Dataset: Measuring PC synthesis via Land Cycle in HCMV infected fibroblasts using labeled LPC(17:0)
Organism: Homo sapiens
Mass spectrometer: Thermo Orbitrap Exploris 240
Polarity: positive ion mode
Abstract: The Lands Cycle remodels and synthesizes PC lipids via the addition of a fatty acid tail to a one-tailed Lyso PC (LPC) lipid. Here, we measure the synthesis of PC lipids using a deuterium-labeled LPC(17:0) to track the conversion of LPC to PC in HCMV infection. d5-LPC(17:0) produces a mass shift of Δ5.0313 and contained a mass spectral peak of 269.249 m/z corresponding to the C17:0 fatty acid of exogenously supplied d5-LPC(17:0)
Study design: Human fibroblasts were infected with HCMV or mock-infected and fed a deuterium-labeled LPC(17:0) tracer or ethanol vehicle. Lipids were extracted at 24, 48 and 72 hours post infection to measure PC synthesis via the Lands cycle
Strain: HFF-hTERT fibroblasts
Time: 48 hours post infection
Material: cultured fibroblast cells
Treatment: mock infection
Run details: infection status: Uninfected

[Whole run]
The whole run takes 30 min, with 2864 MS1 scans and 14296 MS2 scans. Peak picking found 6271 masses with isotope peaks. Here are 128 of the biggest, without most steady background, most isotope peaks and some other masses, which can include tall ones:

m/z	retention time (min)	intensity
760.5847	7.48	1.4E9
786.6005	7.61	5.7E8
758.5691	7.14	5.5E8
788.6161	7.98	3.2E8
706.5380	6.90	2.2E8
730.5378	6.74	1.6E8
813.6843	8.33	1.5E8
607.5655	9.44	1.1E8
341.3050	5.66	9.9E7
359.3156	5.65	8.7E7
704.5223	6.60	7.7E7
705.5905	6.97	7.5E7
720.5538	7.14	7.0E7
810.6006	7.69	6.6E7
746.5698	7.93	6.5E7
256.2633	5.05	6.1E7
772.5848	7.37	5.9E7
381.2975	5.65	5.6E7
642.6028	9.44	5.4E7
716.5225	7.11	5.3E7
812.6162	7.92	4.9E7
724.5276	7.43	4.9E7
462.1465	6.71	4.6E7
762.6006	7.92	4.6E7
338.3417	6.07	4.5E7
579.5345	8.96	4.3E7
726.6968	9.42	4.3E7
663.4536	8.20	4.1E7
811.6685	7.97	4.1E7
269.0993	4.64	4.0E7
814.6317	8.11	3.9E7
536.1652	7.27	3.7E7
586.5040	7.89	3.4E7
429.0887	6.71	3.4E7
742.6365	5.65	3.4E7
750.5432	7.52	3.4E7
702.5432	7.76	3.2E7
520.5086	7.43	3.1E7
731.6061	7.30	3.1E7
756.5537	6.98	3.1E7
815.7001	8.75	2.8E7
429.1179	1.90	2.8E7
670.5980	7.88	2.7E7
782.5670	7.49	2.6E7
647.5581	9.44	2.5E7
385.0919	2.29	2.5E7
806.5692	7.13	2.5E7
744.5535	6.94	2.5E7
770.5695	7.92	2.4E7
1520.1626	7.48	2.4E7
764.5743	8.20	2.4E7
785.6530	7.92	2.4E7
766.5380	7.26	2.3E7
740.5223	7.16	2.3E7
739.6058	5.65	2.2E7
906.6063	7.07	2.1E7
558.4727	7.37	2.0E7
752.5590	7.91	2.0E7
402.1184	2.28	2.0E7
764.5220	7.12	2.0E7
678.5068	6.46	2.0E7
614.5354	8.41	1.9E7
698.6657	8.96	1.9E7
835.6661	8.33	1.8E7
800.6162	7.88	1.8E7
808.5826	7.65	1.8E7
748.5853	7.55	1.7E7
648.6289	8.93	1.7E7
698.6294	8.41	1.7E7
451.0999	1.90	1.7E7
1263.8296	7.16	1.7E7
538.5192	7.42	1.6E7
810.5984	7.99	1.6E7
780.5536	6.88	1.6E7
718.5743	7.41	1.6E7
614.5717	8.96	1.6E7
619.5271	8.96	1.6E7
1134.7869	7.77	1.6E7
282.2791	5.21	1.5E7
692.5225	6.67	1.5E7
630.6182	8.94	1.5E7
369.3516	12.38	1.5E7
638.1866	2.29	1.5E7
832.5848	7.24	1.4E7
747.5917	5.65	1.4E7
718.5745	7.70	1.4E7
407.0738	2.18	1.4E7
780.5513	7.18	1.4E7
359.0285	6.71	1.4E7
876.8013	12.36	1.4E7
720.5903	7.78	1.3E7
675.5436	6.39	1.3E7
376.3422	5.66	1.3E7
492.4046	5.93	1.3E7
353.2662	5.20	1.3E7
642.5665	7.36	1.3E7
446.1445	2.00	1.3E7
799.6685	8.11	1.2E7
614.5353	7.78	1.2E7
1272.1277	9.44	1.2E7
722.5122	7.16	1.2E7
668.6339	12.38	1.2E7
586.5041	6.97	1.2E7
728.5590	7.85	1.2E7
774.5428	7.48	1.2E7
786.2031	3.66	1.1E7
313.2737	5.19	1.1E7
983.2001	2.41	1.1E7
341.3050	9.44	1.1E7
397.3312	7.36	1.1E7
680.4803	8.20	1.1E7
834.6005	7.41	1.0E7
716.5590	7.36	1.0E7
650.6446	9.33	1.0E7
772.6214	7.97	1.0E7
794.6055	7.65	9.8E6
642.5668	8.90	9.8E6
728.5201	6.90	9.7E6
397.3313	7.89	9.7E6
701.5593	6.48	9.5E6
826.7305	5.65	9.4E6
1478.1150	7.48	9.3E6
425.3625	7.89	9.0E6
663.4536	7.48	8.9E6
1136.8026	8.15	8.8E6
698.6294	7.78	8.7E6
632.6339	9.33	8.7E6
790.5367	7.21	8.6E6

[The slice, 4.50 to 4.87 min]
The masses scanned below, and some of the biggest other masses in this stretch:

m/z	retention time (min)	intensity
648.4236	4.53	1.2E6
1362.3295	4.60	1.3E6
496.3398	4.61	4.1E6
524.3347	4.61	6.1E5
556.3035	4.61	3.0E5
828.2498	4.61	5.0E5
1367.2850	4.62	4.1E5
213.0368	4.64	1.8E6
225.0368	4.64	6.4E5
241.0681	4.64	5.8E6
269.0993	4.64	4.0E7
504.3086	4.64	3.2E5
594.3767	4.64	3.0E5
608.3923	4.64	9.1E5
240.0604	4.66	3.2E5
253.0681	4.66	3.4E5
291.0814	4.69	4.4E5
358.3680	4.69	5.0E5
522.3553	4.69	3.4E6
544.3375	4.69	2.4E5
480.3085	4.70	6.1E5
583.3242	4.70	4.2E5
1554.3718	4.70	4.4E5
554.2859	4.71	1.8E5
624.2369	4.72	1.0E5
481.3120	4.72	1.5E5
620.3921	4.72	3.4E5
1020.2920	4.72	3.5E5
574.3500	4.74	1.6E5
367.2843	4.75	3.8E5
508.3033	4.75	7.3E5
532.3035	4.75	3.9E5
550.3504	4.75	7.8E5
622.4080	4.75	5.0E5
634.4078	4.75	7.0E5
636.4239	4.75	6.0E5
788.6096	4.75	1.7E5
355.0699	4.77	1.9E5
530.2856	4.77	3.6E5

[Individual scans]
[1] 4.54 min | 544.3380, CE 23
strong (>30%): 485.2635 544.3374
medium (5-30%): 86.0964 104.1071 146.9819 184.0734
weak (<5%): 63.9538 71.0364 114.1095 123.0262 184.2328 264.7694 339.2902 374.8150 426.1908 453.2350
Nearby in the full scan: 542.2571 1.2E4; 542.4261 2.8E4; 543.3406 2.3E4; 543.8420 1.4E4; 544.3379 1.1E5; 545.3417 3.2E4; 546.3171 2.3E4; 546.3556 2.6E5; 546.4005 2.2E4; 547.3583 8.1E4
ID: Ion C26H52NNaO7P+, likely [M+Na]+ of C26H52NO7P; structure open. Likely class: Glycerophospholipids.
Peak assignments: m/z 86.0964 C5H12N+; m/z 104.1071 C5H14NO+; m/z 146.9819 C2H5NaO4P+; m/z 339.2902 C21H39O3+; m/z 485.2635 C23H43NaO7P+ (C3H9N lost); m/z 544.3374 C26H52NNaO7P+ precursor

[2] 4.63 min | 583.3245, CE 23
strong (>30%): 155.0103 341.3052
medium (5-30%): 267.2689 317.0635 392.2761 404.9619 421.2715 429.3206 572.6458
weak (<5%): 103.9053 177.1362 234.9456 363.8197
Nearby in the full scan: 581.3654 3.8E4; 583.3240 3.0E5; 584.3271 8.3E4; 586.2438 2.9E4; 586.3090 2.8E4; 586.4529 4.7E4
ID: Probably LPI 18:0, C27H53O12P, as [M+H-H2O]+.
Peak assignments: m/z 155.0103 C3H8O5P+; m/z 267.2689 C18H35O+; m/z 317.0635 C9H18O10P+; m/z 341.3052 C21H41O3+; m/z 421.2715 C21H42O6P+; m/z 429.3206 C24H45O6+

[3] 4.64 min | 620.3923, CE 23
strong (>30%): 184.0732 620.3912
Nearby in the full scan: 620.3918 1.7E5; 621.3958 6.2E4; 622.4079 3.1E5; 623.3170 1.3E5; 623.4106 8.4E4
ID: Tentative composition C31H59NO9P+. Likely class: Glycerophospholipids.
Peak assignments: m/z 184.0732 C5H15NO4P+; m/z 620.3912 C31H59NO9P+ precursor

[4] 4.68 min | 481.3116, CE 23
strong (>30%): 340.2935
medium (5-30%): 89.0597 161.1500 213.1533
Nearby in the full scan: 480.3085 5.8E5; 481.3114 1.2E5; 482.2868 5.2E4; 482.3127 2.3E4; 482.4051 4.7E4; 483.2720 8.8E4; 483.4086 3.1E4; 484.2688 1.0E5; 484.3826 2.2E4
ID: Ion formula C23H47NO7P+; adduct and structure open. The selected precursor is its M+1 isotope peak.

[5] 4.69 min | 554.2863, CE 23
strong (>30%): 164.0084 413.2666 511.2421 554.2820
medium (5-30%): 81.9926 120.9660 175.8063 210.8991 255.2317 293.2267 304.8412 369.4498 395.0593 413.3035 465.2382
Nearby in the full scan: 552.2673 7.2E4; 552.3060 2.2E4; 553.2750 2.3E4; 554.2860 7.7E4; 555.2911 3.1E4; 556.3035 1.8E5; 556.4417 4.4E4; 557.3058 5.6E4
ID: Ion C26H46NNaO8P+, likely [M+Na]+ of C26H46NO8P; structure open.
Peak assignments: m/z 81.9926 C3NO2+; m/z 164.0084 C2H8NNaO4P+; m/z 255.2317 C16H31O2+; m/z 293.2267 C22H29+; m/z 465.2382 C23H39NaO6P+ (C3H7NO2 lost); m/z 511.2421 C24H41NaO8P+ (C2H5N lost); m/z 554.2820 C26H46NNaO8P+ precursor

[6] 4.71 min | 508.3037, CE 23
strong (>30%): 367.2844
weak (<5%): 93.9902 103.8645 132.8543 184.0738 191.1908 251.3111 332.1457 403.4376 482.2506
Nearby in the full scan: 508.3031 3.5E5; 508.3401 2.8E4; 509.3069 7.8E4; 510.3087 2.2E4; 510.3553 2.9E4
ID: Tentative composition C24H47NO8P+. Likely class: Glycerophospholipids.
Peak assignments: m/z 184.0738 C5H15NO4P+; m/z 367.2844 C22H39O4+

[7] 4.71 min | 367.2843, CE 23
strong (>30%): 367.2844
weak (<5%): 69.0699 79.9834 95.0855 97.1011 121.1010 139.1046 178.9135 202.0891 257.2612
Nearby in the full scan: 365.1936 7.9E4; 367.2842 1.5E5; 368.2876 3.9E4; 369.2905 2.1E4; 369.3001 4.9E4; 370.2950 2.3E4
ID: Appears at about the same time as scan 6, which has this ion among its fragments, so it may be a piece broken off in the ion source. Going by this scan only: Tentative composition C22H39O4+. This scan alone may not settle the call.
Peak assignments: m/z 69.0699 C5H9+; m/z 95.0855 C7H11+; m/z 97.1011 C7H13+; m/z 121.1010 C9H13+; m/z 367.2844 C22H39O4+ precursor
Structure candidates for C22H42O6 [M+H-2H2O]+, most likely first: 25% Span 40, CCCCCCCCCCCCCCCC(=O)OCC(O)C1OCC(O)C1O; 75% something else

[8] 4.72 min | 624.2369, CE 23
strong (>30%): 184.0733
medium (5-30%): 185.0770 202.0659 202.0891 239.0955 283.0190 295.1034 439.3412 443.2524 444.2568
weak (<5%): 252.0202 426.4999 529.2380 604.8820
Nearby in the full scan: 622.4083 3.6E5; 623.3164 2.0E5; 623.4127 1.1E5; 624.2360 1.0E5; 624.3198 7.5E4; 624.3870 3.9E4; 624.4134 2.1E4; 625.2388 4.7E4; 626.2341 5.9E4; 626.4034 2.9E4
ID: Unassigned. The spectrum may be mixed.

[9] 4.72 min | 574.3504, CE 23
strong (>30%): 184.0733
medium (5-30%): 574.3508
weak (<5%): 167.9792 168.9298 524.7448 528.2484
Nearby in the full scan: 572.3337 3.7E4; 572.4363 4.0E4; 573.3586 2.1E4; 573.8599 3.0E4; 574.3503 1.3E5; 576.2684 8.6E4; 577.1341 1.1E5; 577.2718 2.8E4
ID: Tentative composition C29H53NO8P+.
Peak assignments: m/z 184.0733 C5H15NO4P+; m/z 574.3508 C29H53NO8P+ precursor

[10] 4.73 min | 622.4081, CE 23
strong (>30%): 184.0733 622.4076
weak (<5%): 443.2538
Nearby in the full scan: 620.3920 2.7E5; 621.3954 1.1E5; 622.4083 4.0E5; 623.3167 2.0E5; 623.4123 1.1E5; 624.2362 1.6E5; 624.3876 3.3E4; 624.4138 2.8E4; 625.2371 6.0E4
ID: Probably PC 23:1;O, C31H60NO9P, as [M+H]+.
Peak assignments: m/z 184.0733 C5H15NO4P+; m/z 622.4076 C31H61NO9P+ precursor

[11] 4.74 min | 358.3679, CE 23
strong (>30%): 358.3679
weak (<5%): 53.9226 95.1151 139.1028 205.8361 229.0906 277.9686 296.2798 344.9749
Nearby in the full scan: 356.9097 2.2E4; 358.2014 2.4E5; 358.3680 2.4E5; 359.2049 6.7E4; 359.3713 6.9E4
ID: Tentative composition C22H48NO2+. The spectrum may be mixed.

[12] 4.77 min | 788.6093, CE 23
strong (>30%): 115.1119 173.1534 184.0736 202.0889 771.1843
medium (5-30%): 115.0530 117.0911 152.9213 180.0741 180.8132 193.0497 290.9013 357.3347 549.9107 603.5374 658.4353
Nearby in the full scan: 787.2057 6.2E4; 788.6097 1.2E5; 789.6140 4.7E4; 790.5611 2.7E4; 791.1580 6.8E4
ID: Unassigned.

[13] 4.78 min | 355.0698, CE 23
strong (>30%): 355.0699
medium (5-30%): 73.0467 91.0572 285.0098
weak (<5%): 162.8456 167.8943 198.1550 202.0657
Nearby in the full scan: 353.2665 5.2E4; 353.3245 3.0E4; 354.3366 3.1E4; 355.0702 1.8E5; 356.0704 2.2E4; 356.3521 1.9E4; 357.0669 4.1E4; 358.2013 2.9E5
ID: Likely siloxane background ion.

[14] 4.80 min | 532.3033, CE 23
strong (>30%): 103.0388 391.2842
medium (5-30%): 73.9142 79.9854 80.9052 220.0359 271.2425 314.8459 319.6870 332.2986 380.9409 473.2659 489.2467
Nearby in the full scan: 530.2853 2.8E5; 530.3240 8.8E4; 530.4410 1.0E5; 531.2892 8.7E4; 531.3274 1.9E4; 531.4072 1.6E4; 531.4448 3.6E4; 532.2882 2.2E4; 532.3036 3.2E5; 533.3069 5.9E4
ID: Elutes with scan 5, and the two masses fit one molecule, C26H46NO8P, as [M+Na]+ there and [M+H]+ here. That would make the ion C26H47NO8P+.
Peak assignments: m/z 103.0388 C4H7O3+; m/z 220.0359 C7H11NO5P+; m/z 271.2425 C20H31+; m/z 391.2842 C24H39O4+; m/z 473.2659 C24H42O7P+ (C2H5NO lost)

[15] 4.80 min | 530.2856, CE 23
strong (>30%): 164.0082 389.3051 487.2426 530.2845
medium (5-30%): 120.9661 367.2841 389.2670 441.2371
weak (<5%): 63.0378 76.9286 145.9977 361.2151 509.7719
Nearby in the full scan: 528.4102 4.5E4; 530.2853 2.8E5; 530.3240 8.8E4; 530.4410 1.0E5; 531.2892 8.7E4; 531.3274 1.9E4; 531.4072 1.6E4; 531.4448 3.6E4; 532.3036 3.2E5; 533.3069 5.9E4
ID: Ion C24H46NNaO8P+, likely [M+Na]+ of C24H46NO8P; structure open.
Peak assignments: m/z 145.9977 C2H6NNaO3P+; m/z 164.0082 C2H8NNaO4P+; m/z 367.2841 C22H39O4+; m/z 389.2670 C22H38NaO4+; m/z 441.2371 C21H39NaO6P+ (C3H7NO2 lost); m/z 487.2426 C22H41NaO8P+ (C2H5N lost); m/z 530.2845 C24H46NNaO8P+ precursor

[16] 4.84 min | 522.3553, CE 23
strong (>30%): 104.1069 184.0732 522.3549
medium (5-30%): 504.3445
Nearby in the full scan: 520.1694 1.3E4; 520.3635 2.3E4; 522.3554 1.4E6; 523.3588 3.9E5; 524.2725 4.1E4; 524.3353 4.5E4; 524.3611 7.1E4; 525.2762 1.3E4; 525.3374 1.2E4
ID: This mass peaks at the same time as that of scan 1, and together they fit one molecule, C26H52NO7P, as [M+Na]+ there and [M+H]+ here. lysophosphatidylcholine; LPC 18:1; C26H52NO7P; [M+H]+.
Peak assignments: m/z 104.1069 C5H14NO+; m/z 184.0732 C5H15NO4P+; m/z 504.3445 C26H51NO6P+ (H2O lost); m/z 522.3549 C26H53NO7P+ precursor

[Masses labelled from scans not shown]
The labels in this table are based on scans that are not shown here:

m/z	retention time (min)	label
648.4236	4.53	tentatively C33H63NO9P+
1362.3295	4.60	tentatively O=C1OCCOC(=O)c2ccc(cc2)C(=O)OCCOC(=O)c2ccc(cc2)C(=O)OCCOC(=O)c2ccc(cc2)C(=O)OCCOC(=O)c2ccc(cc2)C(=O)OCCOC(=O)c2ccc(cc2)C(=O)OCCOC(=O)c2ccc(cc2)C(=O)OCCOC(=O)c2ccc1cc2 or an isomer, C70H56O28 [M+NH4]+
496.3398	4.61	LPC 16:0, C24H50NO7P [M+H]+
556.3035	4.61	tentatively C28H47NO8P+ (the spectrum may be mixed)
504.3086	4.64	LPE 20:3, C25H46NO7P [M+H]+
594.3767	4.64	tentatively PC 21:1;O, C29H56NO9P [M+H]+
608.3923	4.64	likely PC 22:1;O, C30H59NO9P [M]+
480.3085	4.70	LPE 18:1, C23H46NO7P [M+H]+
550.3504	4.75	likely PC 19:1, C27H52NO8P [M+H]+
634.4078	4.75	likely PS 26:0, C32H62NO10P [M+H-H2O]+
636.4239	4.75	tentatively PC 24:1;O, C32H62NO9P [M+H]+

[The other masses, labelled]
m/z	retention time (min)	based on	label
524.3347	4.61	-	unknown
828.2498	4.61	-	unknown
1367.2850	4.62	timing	probably [M+Na]+ of the molecule that gives 1362.3295 (C70H56O28)
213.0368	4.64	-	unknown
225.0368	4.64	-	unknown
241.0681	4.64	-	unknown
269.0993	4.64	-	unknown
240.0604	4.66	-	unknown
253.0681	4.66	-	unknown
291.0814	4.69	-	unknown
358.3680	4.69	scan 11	tentatively C22H48NO2+ (the spectrum may be mixed)
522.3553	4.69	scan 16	LPC 18:1, C26H52NO7P [M+H]+
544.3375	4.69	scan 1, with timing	probably [M+Na]+ of the molecule that gives 522.3553 (LPC 18:1)
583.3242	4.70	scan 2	likely LPI 18:0, C27H53O12P [M+H-H2O]+
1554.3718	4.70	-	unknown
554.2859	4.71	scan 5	probably C26H46NO8P [M+Na]+
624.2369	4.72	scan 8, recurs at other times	unknown (perhaps background, or a peak's tail)
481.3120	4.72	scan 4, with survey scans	probably an isotope peak of 480.3085
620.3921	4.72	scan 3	tentatively C31H59NO9P+
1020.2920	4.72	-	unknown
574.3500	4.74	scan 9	tentatively C29H53NO8P+
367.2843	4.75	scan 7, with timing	C22H39O4+, probably an in-source fragment of the molecule that gives 508.3033 (tentatively C24H47NO8P+)
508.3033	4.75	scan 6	tentatively C24H47NO8P+
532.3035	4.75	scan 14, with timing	probably [M+H]+ of the molecule that gives 554.2859 (C26H46NO8P)
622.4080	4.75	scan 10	likely PC 23:1;O, C31H60NO9P [M+H]+
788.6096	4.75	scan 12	unknown
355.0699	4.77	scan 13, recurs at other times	probably a siloxane background ion (perhaps background, or a peak's tail)
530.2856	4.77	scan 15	probably C24H46NO8P [M+Na]+

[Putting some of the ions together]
- At 4.60 min, 2 masses probably come from one molecule, tentatively O=C1OCCOC(=O)c2ccc(cc2)C(=O)OCCOC(=O)c2ccc(cc2)C(=O)OCCOC(=O)c2ccc(cc2)C(=O)OCCOC(=O)c2ccc(cc2)C(=O)OCCOC(=O)c2ccc(cc2)C(=O)OCCOC(=O)c2ccc(cc2)C(=O)OCCOC(=O)c2ccc1cc2 or an isomer (C70H56O28): 1362.3295 [M+NH4]+ and 1367.2850 [M+Na]+.
- At 4.69 min, 2 masses probably come from one molecule, LPC 18:1 (C26H52NO7P): 522.3553 [M+H]+ and 544.3375 [M+Na]+.
- At 4.71 min, 2 masses probably come from one molecule, C26H46NO8P: 554.2859 [M+Na]+ and 532.3035 [M+H]+.